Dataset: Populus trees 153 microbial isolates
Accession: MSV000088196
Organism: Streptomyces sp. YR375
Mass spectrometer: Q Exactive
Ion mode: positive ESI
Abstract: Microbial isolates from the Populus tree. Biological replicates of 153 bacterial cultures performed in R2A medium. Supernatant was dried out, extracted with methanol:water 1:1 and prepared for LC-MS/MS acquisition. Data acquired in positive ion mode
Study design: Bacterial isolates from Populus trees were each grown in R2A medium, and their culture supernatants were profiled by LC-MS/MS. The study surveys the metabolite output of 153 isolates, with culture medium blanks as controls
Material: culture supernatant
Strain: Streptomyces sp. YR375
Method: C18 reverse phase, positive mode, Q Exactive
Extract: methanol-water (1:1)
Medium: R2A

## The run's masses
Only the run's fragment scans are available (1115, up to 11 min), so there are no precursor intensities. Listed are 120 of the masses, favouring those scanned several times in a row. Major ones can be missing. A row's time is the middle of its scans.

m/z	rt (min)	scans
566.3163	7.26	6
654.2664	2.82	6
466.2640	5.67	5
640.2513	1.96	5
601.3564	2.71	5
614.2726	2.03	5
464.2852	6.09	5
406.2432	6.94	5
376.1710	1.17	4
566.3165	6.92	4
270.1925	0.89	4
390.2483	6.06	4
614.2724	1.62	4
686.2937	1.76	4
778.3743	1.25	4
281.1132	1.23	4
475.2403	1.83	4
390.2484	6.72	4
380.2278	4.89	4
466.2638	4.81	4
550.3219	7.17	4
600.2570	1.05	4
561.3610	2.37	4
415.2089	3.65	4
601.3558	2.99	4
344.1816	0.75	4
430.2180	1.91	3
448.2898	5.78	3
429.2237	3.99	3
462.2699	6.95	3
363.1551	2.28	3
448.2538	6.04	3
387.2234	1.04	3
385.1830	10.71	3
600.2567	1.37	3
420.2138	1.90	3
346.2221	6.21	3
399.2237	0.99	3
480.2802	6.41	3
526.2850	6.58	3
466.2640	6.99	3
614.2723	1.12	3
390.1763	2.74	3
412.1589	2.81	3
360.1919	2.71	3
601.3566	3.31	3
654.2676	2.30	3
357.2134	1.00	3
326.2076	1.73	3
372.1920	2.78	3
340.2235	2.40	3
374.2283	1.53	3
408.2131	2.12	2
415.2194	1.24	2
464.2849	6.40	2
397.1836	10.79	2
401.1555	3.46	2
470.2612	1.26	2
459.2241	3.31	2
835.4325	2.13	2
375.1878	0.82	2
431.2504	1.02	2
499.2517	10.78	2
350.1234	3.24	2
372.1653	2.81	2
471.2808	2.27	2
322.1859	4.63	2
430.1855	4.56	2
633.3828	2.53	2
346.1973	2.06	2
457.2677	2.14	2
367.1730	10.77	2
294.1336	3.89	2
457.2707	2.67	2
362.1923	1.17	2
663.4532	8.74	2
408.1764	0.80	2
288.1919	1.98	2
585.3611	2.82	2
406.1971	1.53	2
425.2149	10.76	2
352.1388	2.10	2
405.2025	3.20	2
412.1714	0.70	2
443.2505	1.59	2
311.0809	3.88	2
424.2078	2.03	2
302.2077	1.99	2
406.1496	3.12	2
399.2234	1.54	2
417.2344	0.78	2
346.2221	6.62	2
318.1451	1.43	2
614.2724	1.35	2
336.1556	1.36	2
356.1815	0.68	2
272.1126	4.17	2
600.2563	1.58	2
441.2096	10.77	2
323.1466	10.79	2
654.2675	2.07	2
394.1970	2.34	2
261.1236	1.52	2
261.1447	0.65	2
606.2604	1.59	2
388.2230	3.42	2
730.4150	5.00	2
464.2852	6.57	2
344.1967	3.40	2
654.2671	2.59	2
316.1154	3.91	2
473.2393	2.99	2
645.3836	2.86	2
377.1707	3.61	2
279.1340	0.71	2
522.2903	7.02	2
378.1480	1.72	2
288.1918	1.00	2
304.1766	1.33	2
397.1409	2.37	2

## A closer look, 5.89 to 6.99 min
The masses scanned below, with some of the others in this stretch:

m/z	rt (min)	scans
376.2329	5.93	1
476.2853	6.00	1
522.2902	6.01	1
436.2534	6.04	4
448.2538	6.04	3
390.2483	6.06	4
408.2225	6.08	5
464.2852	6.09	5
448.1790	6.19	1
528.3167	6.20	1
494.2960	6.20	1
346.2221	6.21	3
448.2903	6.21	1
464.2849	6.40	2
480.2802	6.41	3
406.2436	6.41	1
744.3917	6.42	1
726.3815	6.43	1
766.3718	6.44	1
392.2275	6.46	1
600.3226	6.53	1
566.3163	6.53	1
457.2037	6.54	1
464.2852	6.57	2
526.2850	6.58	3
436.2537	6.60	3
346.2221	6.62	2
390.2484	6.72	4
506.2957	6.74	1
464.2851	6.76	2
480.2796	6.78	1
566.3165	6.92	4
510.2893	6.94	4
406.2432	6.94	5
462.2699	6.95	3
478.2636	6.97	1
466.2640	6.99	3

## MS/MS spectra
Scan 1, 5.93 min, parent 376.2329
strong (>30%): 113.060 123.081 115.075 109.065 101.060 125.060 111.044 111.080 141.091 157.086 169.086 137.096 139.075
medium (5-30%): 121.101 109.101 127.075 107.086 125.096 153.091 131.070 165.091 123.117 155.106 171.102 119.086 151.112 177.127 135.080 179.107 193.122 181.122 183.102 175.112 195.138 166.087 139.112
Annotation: Ion C18H34NO7+, likely [M+NH4]+ of C18H30O7; structure open. Estimated probability 0.96.
Peak assignments: 101.060 C5H9O2+ | 107.086 C8H11+ | 109.065 C7H9O+ | 109.101 C8H13+ | 111.044 C6H7O2+ | 111.080 C7H11O+ | 113.060 C6H9O2+ | 115.075 C6H11O2+ | 119.086 C9H11+ | 121.101 C9H13+ | 123.081 C8H11O+ | 123.117 C9H15+ | 125.060 C7H9O2+ | 125.096 C8H13O+ | 127.075 C7H11O2+ | 131.070 C6H11O3+ | 135.080 C9H11O+ | 137.096 C9H13O+ | 139.075 C8H11O2+ | 139.112 C9H15O+ | 141.091 C8H13O2+ | 151.112 C10H15O+ | 153.091 C9H13O2+ | 155.106 C9H15O2+ | 157.086 C8H13O3+ | 165.091 C10H13O2+ | 166.087 C9H12NO2+ | 169.086 C9H13O3+ | 171.102 C9H15O3+ | 175.112 C12H15O+ | 177.127 C12H17O+ | 179.107 C11H15O2+ | 181.122 C11H17O2+ | 183.102 C10H15O3+ | 193.122 C12H17O2+ | 195.138 C12H19O2+

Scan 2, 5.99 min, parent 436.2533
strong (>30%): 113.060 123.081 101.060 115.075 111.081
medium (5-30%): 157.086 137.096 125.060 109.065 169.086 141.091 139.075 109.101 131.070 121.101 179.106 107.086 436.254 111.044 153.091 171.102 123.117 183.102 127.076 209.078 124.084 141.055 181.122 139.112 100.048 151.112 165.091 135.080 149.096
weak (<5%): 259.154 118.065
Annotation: Ion C20H38NO9+, likely [M+NH4]+ of C20H34O9; structure open. Estimated probability 0.91.
Peak assignments: 101.060 C5H9O2+ | 107.086 C8H11+ | 109.065 C7H9O+ | 109.101 C8H13+ | 111.044 C6H7O2+ | 111.081 C7H11O+ | 113.060 C6H9O2+ | 115.075 C6H11O2+ | 121.101 C9H13+ | 123.081 C8H11O+ | 123.117 C9H15+ | 125.060 C7H9O2+ | 127.076 C7H11O2+ | 131.070 C6H11O3+ | 135.080 C9H11O+ | 137.096 C9H13O+ | 139.075 C8H11O2+ | 139.112 C9H15O+ | 141.055 C7H9O3+ | 141.091 C8H13O2+ | 149.096 C10H13O+ | 151.112 C10H15O+ | 153.091 C9H13O2+ | 157.086 C8H13O3+ | 165.091 C10H13O2+ | 169.086 C9H13O3+ | 171.102 C9H15O3+ | 179.106 C11H15O2+ | 181.122 C11H17O2+ | 183.102 C10H15O3+ | 259.154 C13H23O5+ | 436.254 C20H38NO9+ precursor

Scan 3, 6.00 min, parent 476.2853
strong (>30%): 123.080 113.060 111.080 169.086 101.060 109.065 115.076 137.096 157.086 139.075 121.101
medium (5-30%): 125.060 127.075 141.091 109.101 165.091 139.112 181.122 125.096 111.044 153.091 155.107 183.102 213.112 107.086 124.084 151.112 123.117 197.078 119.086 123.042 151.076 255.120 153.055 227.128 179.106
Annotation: Ion C23H42NO9+, likely [M+NH4]+ of C23H38O9; structure open. Estimated probability 0.86.
Peak assignments: 101.060 C5H9O2+ | 107.086 C8H11+ | 109.065 C7H9O+ | 109.101 C8H13+ | 111.044 C6H7O2+ | 111.080 C7H11O+ | 113.060 C6H9O2+ | 115.076 C6H11O2+ | 119.086 C9H11+ | 121.101 C9H13+ | 123.080 C8H11O+ | 123.117 C9H15+ | 125.060 C7H9O2+ | 125.096 C8H13O+ | 127.075 C7H11O2+ | 137.096 C9H13O+ | 139.075 C8H11O2+ | 139.112 C9H15O+ | 141.091 C8H13O2+ | 151.076 C9H11O2+ | 151.112 C10H15O+ | 153.055 C8H9O3+ | 153.091 C9H13O2+ | 155.107 C9H15O2+ | 157.086 C8H13O3+ | 165.091 C10H13O2+ | 169.086 C9H13O3+ | 179.106 C11H15O2+ | 181.122 C11H17O2+ | 183.102 C10H15O3+ | 213.112 C11H17O4+ | 227.128 C12H19O4+

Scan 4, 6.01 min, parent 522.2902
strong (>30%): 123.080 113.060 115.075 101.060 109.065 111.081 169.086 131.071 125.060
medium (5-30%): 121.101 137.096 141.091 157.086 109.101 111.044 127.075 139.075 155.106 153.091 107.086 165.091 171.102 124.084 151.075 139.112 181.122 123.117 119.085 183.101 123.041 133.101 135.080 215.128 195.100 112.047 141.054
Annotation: Ion C24H44NO11+, likely [M+NH4]+ of C24H40O11; structure open. Estimated probability 0.80.
Peak assignments: 101.060 C5H9O2+ | 107.086 C8H11+ | 109.065 C7H9O+ | 109.101 C8H13+ | 111.044 C6H7O2+ | 111.081 C7H11O+ | 113.060 C6H9O2+ | 115.075 C6H11O2+ | 119.085 C9H11+ | 121.101 C9H13+ | 123.080 C8H11O+ | 123.117 C9H15+ | 125.060 C7H9O2+ | 127.075 C7H11O2+ | 131.071 C6H11O3+ | 133.101 C10H13+ | 135.080 C9H11O+ | 137.096 C9H13O+ | 139.075 C8H11O2+ | 139.112 C9H15O+ | 141.054 C7H9O3+ | 141.091 C8H13O2+ | 151.075 C9H11O2+ | 153.091 C9H13O2+ | 155.106 C9H15O2+ | 157.086 C8H13O3+ | 165.091 C10H13O2+ | 169.086 C9H13O3+ | 171.102 C9H15O3+ | 181.122 C11H17O2+ | 183.101 C10H15O3+ | 215.128 C11H19O4+

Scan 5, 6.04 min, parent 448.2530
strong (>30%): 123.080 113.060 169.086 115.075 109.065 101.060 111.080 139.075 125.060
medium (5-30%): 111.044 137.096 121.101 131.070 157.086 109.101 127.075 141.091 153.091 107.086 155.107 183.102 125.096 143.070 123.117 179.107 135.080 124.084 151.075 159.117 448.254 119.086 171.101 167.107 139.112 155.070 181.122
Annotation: Ion C21H38NO9+, likely [M+NH4]+ of C21H34O9; structure open. Estimated probability 0.90.
Peak assignments: 101.060 C5H9O2+ | 107.086 C8H11+ | 109.065 C7H9O+ | 109.101 C8H13+ | 111.044 C6H7O2+ | 111.080 C7H11O+ | 113.060 C6H9O2+ | 115.075 C6H11O2+ | 119.086 C9H11+ | 121.101 C9H13+ | 123.080 C8H11O+ | 123.117 C9H15+ | 125.060 C7H9O2+ | 125.096 C8H13O+ | 127.075 C7H11O2+ | 131.070 C6H11O3+ | 135.080 C9H11O+ | 137.096 C9H13O+ | 139.075 C8H11O2+ | 139.112 C9H15O+ | 141.091 C8H13O2+ | 143.070 C7H11O3+ | 151.075 C9H11O2+ | 153.091 C9H13O2+ | 155.070 C8H11O3+ | 155.107 C9H15O2+ | 157.086 C8H13O3+ | 159.117 C12H15+ | 167.107 C10H15O2+ | 169.086 C9H13O3+ | 171.101 C9H15O3+ | 179.107 C11H15O2+ | 181.122 C11H17O2+ | 183.102 C10H15O3+ | 448.254 C21H38NO9+ precursor

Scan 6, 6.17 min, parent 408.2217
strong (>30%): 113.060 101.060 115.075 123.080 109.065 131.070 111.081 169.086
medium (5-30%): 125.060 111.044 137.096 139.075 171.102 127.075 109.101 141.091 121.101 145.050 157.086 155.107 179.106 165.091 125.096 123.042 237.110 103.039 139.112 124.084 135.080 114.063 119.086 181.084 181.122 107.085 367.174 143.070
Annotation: Ion C18H34NO9+, likely [M+NH4]+ of C18H30O9; structure open. Estimated probability 0.76.
Peak assignments: 101.060 C5H9O2+ | 103.039 C4H7O3+ | 107.085 C8H11+ | 109.065 C7H9O+ | 109.101 C8H13+ | 111.044 C6H7O2+ | 111.081 C7H11O+ | 113.060 C6H9O2+ | 115.075 C6H11O2+ | 119.086 C9H11+ | 121.101 C9H13+ | 123.080 C8H11O+ | 125.060 C7H9O2+ | 125.096 C8H13O+ | 127.075 C7H11O2+ | 131.070 C6H11O3+ | 135.080 C9H11O+ | 137.096 C9H13O+ | 139.075 C8H11O2+ | 139.112 C9H15O+ | 141.091 C8H13O2+ | 143.070 C7H11O3+ | 145.050 C6H9O4+ | 155.107 C9H15O2+ | 157.086 C8H13O3+ | 165.091 C10H13O2+ | 169.086 C9H13O3+ | 171.102 C9H15O3+ | 179.106 C11H15O2+ | 181.122 C11H17O2+

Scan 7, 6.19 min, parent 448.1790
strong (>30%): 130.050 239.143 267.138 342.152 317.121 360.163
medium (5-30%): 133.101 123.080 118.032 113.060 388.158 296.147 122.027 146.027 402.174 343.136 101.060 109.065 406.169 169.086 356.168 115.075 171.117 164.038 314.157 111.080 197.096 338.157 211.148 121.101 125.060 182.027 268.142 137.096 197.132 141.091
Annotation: Ion C23H30NO6S+, likely [M+H]+ of C23H29NO6S; structure open. Estimated probability 0.95.
Peak assignments: 101.060 C5H9O2+ | 109.065 C7H9O+ | 111.080 C7H11O+ | 113.060 C6H9O2+ | 115.075 C6H11O2+ | 118.032 C4H8NOS+ | 121.101 C9H13+ | 122.027 C3H8NO2S+ | 123.080 C8H11O+ | 125.060 C7H9O2+ | 130.050 C5H8NO3+ | 133.101 C10H13+ | 137.096 C9H13O+ | 141.091 C8H13O2+ | 146.027 C5H8NO2S+ | 164.038 C5H10NO3S+ | 169.086 C9H13O3+ | 171.117 C13H15+ | 182.027 C8H8NO2S+ | 197.096 C14H13O+ | 197.132 C15H17+ | 211.148 C16H19+ | 239.143 C17H19O+ | 267.138 C18H19O2+ | 296.147 C19H22NS+ | 314.157 C19H24NOS+ | 317.121 C18H21O3S+ | 338.157 C21H24NOS+ | 342.152 C20H24NO2S+ | 343.136 C20H23O3S+ | 356.168 C21H26NO2S+ loss of C2H4O4 | 360.163 C20H26NO3S+ loss of C3H4O3 | 388.158 C21H26NO4S+ loss of C2H4O2 | 402.174 C22H28NO4S+ loss of CH2O2 | 406.169 C21H28NO5S+ loss of C2H2O

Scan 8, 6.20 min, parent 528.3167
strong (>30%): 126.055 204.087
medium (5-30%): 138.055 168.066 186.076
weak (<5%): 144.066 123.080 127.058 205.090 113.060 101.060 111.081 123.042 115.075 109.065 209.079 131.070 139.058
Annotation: Tentative formulas, best first: C27H46NO9+ 0.83. Under C27H46NO9+: fragment formulas: 204.087 C8H14NO5+, 186.076 C8H12NO4+, 168.066 C8H10NO3+, 144.066 C6H10NO3+, 138.055 C7H8NO2+, 126.055 C6H8NO2+.

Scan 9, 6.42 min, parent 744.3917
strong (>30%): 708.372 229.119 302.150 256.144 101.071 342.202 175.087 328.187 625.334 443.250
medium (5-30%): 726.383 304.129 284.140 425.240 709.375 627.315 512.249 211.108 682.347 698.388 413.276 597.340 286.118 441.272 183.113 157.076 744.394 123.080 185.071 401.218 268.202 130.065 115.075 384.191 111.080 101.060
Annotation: Ion formula probably C36H54N7O10+. Estimated probability 0.80.
Peak assignments: 101.060 C5H9O2+ | 101.071 C4H9N2O+ | 111.080 C7H11O+ | 115.075 C6H11O2+ | 123.080 C8H11O+ | 130.065 C9H8N+ | 157.076 C10H9N2+ | 175.087 C10H11N2O+ | 183.113 C9H15N2O2+ | 185.071 C11H9N2O+ | 211.108 C10H15N2O3+ | 229.119 C10H17N2O4+ | 256.144 C15H18N3O+ | 268.202 C14H26N3O2+ | 284.140 C16H18N3O2+ | 286.118 C15H16N3O3+ | 302.150 C16H20N3O3+ | 304.129 C15H18N3O4+ | 328.187 C15H26N3O5+ | 342.202 C16H28N3O5+ | 443.250 C20H35N4O7+ | 625.334 C32H45N6O7+ | 682.347 C35H48N5O9+ loss of CH6N2O | 698.388 C35H52N7O8+ loss of CH2O2 | 708.372 C36H50N7O8+ loss of 2 H2O | 726.383 C36H52N7O9+ loss of H2O | 744.394 C36H54N7O10+ precursor

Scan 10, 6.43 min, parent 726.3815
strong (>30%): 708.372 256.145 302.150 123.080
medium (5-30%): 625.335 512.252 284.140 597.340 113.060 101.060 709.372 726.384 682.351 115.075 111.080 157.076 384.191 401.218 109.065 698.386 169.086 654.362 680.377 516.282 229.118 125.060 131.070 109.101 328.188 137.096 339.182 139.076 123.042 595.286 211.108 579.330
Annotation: Ion formula probably C36H52N7O9+. Another ion of the same compound would help confirm this. Estimated probability 0.76.
Peak assignments: 101.060 C5H9O2+ | 109.065 C7H9O+ | 109.101 C8H13+ | 111.080 C7H11O+ | 113.060 C6H9O2+ | 115.075 C6H11O2+ | 123.080 C8H11O+ | 125.060 C7H9O2+ | 131.070 C6H11O3+ | 137.096 C9H13O+ | 139.076 C8H11O2+ | 157.076 C10H9N2+ | 169.086 C9H13O3+ | 211.108 C10H15N2O3+ | 229.118 C10H17N2O4+ | 256.145 C15H18N3O+ | 284.140 C16H18N3O2+ | 302.150 C16H20N3O3+ | 339.182 C19H23N4O2+ | 384.191 C21H26N3O4+ | 512.252 C26H34N5O6+ | 516.282 C26H38N5O6+ | 595.286 C30H39N6O7+ | 597.340 C31H45N6O6+ | 625.335 C32H45N6O7+ | 654.362 C33H48N7O7+ loss of C3H4O2 | 680.377 C35H50N7O7+ loss of CH2O2 | 698.386 C35H52N7O8+ loss of CO | 708.372 C36H50N7O8+ loss of H2O | 726.384 C36H52N7O9+ precursor

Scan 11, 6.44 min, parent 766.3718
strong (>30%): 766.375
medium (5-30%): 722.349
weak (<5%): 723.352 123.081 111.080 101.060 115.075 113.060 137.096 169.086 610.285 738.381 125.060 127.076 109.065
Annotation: Ion formula probably C36H53N7NaO10+. Another ion of the same compound would help confirm this. Estimated probability 0.64.
Peak assignments: 101.060 C5H9O2+ | 109.065 C7H9O+ | 111.080 C7H11O+ | 113.060 C6H9O2+ | 115.075 C6H11O2+ | 123.081 C8H11O+ | 125.060 C7H9O2+ | 127.076 C7H11O2+ | 137.096 C9H13O+ | 169.086 C9H13O3+ | 738.381 C35H53N7NaO9+ loss of CO | 766.375 C36H53N7NaO10+ precursor

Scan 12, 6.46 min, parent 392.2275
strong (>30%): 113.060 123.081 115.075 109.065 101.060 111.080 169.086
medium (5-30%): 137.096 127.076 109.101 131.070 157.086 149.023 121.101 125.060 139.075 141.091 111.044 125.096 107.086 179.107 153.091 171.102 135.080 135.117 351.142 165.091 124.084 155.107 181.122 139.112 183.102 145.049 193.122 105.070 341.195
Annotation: Ion C18H34NO8+, likely [M+NH4]+ of C18H30O8; structure open. Estimated probability 0.90.
Peak assignments: 101.060 C5H9O2+ | 105.070 C8H9+ | 107.086 C8H11+ | 109.065 C7H9O+ | 109.101 C8H13+ | 111.044 C6H7O2+ | 111.080 C7H11O+ | 113.060 C6H9O2+ | 115.075 C6H11O2+ | 121.101 C9H13+ | 123.081 C8H11O+ | 125.060 C7H9O2+ | 125.096 C8H13O+ | 127.076 C7H11O2+ | 131.070 C6H11O3+ | 135.080 C9H11O+ | 135.117 C10H15+ | 137.096 C9H13O+ | 139.075 C8H11O2+ | 139.112 C9H15O+ | 141.091 C8H13O2+ | 145.049 C6H9O4+ | 149.023 C8H5O3+ | 153.091 C9H13O2+ | 155.107 C9H15O2+ | 157.086 C8H13O3+ | 165.091 C10H13O2+ | 169.086 C9H13O3+ | 171.102 C9H15O3+ | 179.107 C11H15O2+ | 181.122 C11H17O2+ | 183.102 C10H15O3+ | 193.122 C12H17O2+

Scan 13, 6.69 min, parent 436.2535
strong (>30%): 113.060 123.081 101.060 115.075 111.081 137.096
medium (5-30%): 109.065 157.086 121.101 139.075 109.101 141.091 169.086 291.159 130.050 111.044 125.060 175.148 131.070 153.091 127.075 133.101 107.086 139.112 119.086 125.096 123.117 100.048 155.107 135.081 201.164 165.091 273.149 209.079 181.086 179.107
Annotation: Ion C20H38NO9+, likely [M+NH4]+ of C20H34O9; structure open. Estimated probability 0.91.
Peak assignments: 101.060 C5H9O2+ | 107.086 C8H11+ | 109.065 C7H9O+ | 109.101 C8H13+ | 111.044 C6H7O2+ | 111.081 C7H11O+ | 113.060 C6H9O2+ | 115.075 C6H11O2+ | 119.086 C9H11+ | 121.101 C9H13+ | 123.081 C8H11O+ | 123.117 C9H15+ | 125.060 C7H9O2+ | 125.096 C8H13O+ | 127.075 C7H11O2+ | 131.070 C6H11O3+ | 133.101 C10H13+ | 135.081 C9H11O+ | 137.096 C9H13O+ | 139.075 C8H11O2+ | 139.112 C9H15O+ | 141.091 C8H13O2+ | 153.091 C9H13O2+ | 155.107 C9H15O2+ | 157.086 C8H13O3+ | 165.091 C10H13O2+ | 169.086 C9H13O3+ | 175.148 C13H19+ | 179.107 C11H15O2+ | 181.086 C10H13O3+ | 201.164 C15H21+ | 273.149 C17H21O3+ | 291.159 C17H23O4+

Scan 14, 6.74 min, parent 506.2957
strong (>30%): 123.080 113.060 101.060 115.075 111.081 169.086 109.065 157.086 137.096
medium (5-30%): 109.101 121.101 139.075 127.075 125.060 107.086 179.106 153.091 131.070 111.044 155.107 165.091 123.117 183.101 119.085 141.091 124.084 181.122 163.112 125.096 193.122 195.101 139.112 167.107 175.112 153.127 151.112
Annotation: Ion formula C24H44NO10+; adduct and structure open. Estimated probability 0.97.
Peak assignments: 101.060 C5H9O2+ | 107.086 C8H11+ | 109.065 C7H9O+ | 109.101 C8H13+ | 111.044 C6H7O2+ | 111.081 C7H11O+ | 113.060 C6H9O2+ | 115.075 C6H11O2+ | 119.085 C9H11+ | 121.101 C9H13+ | 123.080 C8H11O+ | 123.117 C9H15+ | 125.060 C7H9O2+ | 125.096 C8H13O+ | 127.075 C7H11O2+ | 131.070 C6H11O3+ | 137.096 C9H13O+ | 139.075 C8H11O2+ | 139.112 C9H15O+ | 141.091 C8H13O2+ | 151.112 C10H15O+ | 153.091 C9H13O2+ | 153.127 C10H17O+ | 155.107 C9H15O2+ | 157.086 C8H13O3+ | 163.112 C11H15O+ | 165.091 C10H13O2+ | 167.107 C10H15O2+ | 169.086 C9H13O3+ | 175.112 C12H15O+ | 179.106 C11H15O2+ | 181.122 C11H17O2+ | 183.101 C10H15O3+ | 193.122 C12H17O2+ | 195.101 C11H15O3+

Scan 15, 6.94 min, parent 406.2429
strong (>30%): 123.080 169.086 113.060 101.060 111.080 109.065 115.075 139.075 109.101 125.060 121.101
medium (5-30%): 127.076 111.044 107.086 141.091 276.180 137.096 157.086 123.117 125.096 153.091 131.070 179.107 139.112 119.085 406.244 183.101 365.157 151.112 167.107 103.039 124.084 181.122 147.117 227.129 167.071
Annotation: Ion formula C19H36NO8+; adduct and structure open. Estimated probability 0.91.
Peak assignments: 101.060 C5H9O2+ | 103.039 C4H7O3+ | 107.086 C8H11+ | 109.065 C7H9O+ | 109.101 C8H13+ | 111.044 C6H7O2+ | 111.080 C7H11O+ | 113.060 C6H9O2+ | 115.075 C6H11O2+ | 119.085 C9H11+ | 121.101 C9H13+ | 123.080 C8H11O+ | 123.117 C9H15+ | 125.060 C7H9O2+ | 125.096 C8H13O+ | 127.076 C7H11O2+ | 131.070 C6H11O3+ | 137.096 C9H13O+ | 139.075 C8H11O2+ | 139.112 C9H15O+ | 141.091 C8H13O2+ | 147.117 C11H15+ | 151.112 C10H15O+ | 153.091 C9H13O2+ | 157.086 C8H13O3+ | 167.071 C9H11O3+ | 167.107 C10H15O2+ | 169.086 C9H13O3+ | 179.107 C11H15O2+ | 181.122 C11H17O2+ | 183.101 C10H15O3+ | 227.129 C12H19O4+ | 276.180 C13H26NO5+ | 406.244 C19H36NO8+ precursor

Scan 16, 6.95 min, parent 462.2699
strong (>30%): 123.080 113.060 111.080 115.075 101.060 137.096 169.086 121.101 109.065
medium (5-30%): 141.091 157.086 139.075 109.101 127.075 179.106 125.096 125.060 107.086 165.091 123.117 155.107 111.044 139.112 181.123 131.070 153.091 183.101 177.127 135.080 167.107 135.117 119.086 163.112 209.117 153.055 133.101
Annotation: Ion C22H40NO9+, likely [M+NH4]+ of C22H36O9; structure open. Estimated probability 0.85.
Peak assignments: 101.060 C5H9O2+ | 107.086 C8H11+ | 109.065 C7H9O+ | 109.101 C8H13+ | 111.044 C6H7O2+ | 111.080 C7H11O+ | 113.060 C6H9O2+ | 115.075 C6H11O2+ | 119.086 C9H11+ | 121.101 C9H13+ | 123.080 C8H11O+ | 123.117 C9H15+ | 125.060 C7H9O2+ | 125.096 C8H13O+ | 127.075 C7H11O2+ | 131.070 C6H11O3+ | 133.101 C10H13+ | 135.080 C9H11O+ | 135.117 C10H15+ | 137.096 C9H13O+ | 139.075 C8H11O2+ | 139.112 C9H15O+ | 141.091 C8H13O2+ | 153.055 C8H9O3+ | 153.091 C9H13O2+ | 155.107 C9H15O2+ | 157.086 C8H13O3+ | 163.112 C11H15O+ | 165.091 C10H13O2+ | 167.107 C10H15O2+ | 169.086 C9H13O3+ | 177.127 C12H17O+ | 179.106 C11H15O2+ | 181.123 C11H17O2+ | 183.101 C10H15O3+ | 209.117 C12H17O3+

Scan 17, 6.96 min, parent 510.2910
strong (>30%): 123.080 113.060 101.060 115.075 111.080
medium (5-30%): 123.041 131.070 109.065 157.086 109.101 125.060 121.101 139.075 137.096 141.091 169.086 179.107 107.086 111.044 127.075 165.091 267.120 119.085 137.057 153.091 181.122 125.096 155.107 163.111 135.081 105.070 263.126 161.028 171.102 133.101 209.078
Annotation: Ion formula probably C23H44NO11+. Another ion of the same compound would help confirm this. Estimated probability 0.89.
Peak assignments: 101.060 C5H9O2+ | 105.070 C8H9+ | 107.086 C8H11+ | 109.065 C7H9O+ | 109.101 C8H13+ | 111.044 C6H7O2+ | 111.080 C7H11O+ | 113.060 C6H9O2+ | 115.075 C6H11O2+ | 119.085 C9H11+ | 121.101 C9H13+ | 123.080 C8H11O+ | 125.060 C7H9O2+ | 125.096 C8H13O+ | 127.075 C7H11O2+ | 131.070 C6H11O3+ | 133.101 C10H13+ | 135.081 C9H11O+ | 137.096 C9H13O+ | 139.075 C8H11O2+ | 141.091 C8H13O2+ | 153.091 C9H13O2+ | 155.107 C9H15O2+ | 157.086 C8H13O3+ | 163.111 C11H15O+ | 165.091 C10H13O2+ | 169.086 C9H13O3+ | 171.102 C9H15O3+ | 179.107 C11H15O2+ | 181.122 C11H17O2+

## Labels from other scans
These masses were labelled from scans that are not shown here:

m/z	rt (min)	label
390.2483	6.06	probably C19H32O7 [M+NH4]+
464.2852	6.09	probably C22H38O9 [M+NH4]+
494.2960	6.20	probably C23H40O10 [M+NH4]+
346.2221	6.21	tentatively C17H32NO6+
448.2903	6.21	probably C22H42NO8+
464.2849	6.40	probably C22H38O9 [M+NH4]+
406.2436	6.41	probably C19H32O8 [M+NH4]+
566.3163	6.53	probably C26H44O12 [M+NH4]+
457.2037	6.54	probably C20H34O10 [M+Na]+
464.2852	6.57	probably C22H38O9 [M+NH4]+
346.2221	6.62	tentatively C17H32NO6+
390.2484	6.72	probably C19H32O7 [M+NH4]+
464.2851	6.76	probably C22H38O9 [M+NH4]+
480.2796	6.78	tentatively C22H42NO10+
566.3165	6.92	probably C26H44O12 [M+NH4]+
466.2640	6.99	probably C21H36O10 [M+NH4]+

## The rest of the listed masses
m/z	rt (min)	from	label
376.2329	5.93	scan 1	probably C18H30O7 [M+NH4]+
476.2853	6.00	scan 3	probably C23H38O9 [M+NH4]+
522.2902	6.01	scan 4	probably C24H40O11 [M+NH4]+
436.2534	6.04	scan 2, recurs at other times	probably C20H34O9 [M+NH4]+ (perhaps background, or a peak's tail)
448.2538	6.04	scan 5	probably C21H34O9 [M+NH4]+
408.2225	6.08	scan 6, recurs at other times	probably C18H30O9 [M+NH4]+ (perhaps background, or a peak's tail)
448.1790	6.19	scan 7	probably C23H29NO6S [M+H]+
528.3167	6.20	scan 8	unassigned
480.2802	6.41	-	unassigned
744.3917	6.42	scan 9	tentatively C36H54N7O10+
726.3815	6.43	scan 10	tentatively C36H52N7O9+
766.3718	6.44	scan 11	tentatively C36H53N7NaO10+
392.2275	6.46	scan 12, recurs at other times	probably C18H30O8 [M+NH4]+ (perhaps background, or a peak's tail)
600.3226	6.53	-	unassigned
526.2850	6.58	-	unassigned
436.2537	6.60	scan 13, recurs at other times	probably C20H34O9 [M+NH4]+ (perhaps background, or a peak's tail)
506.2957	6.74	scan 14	C24H44NO10+
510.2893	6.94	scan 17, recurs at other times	tentatively C23H44NO11+ (perhaps background, or a peak's tail)
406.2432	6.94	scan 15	C19H36NO8+
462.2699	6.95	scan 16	probably C22H36O9 [M+NH4]+
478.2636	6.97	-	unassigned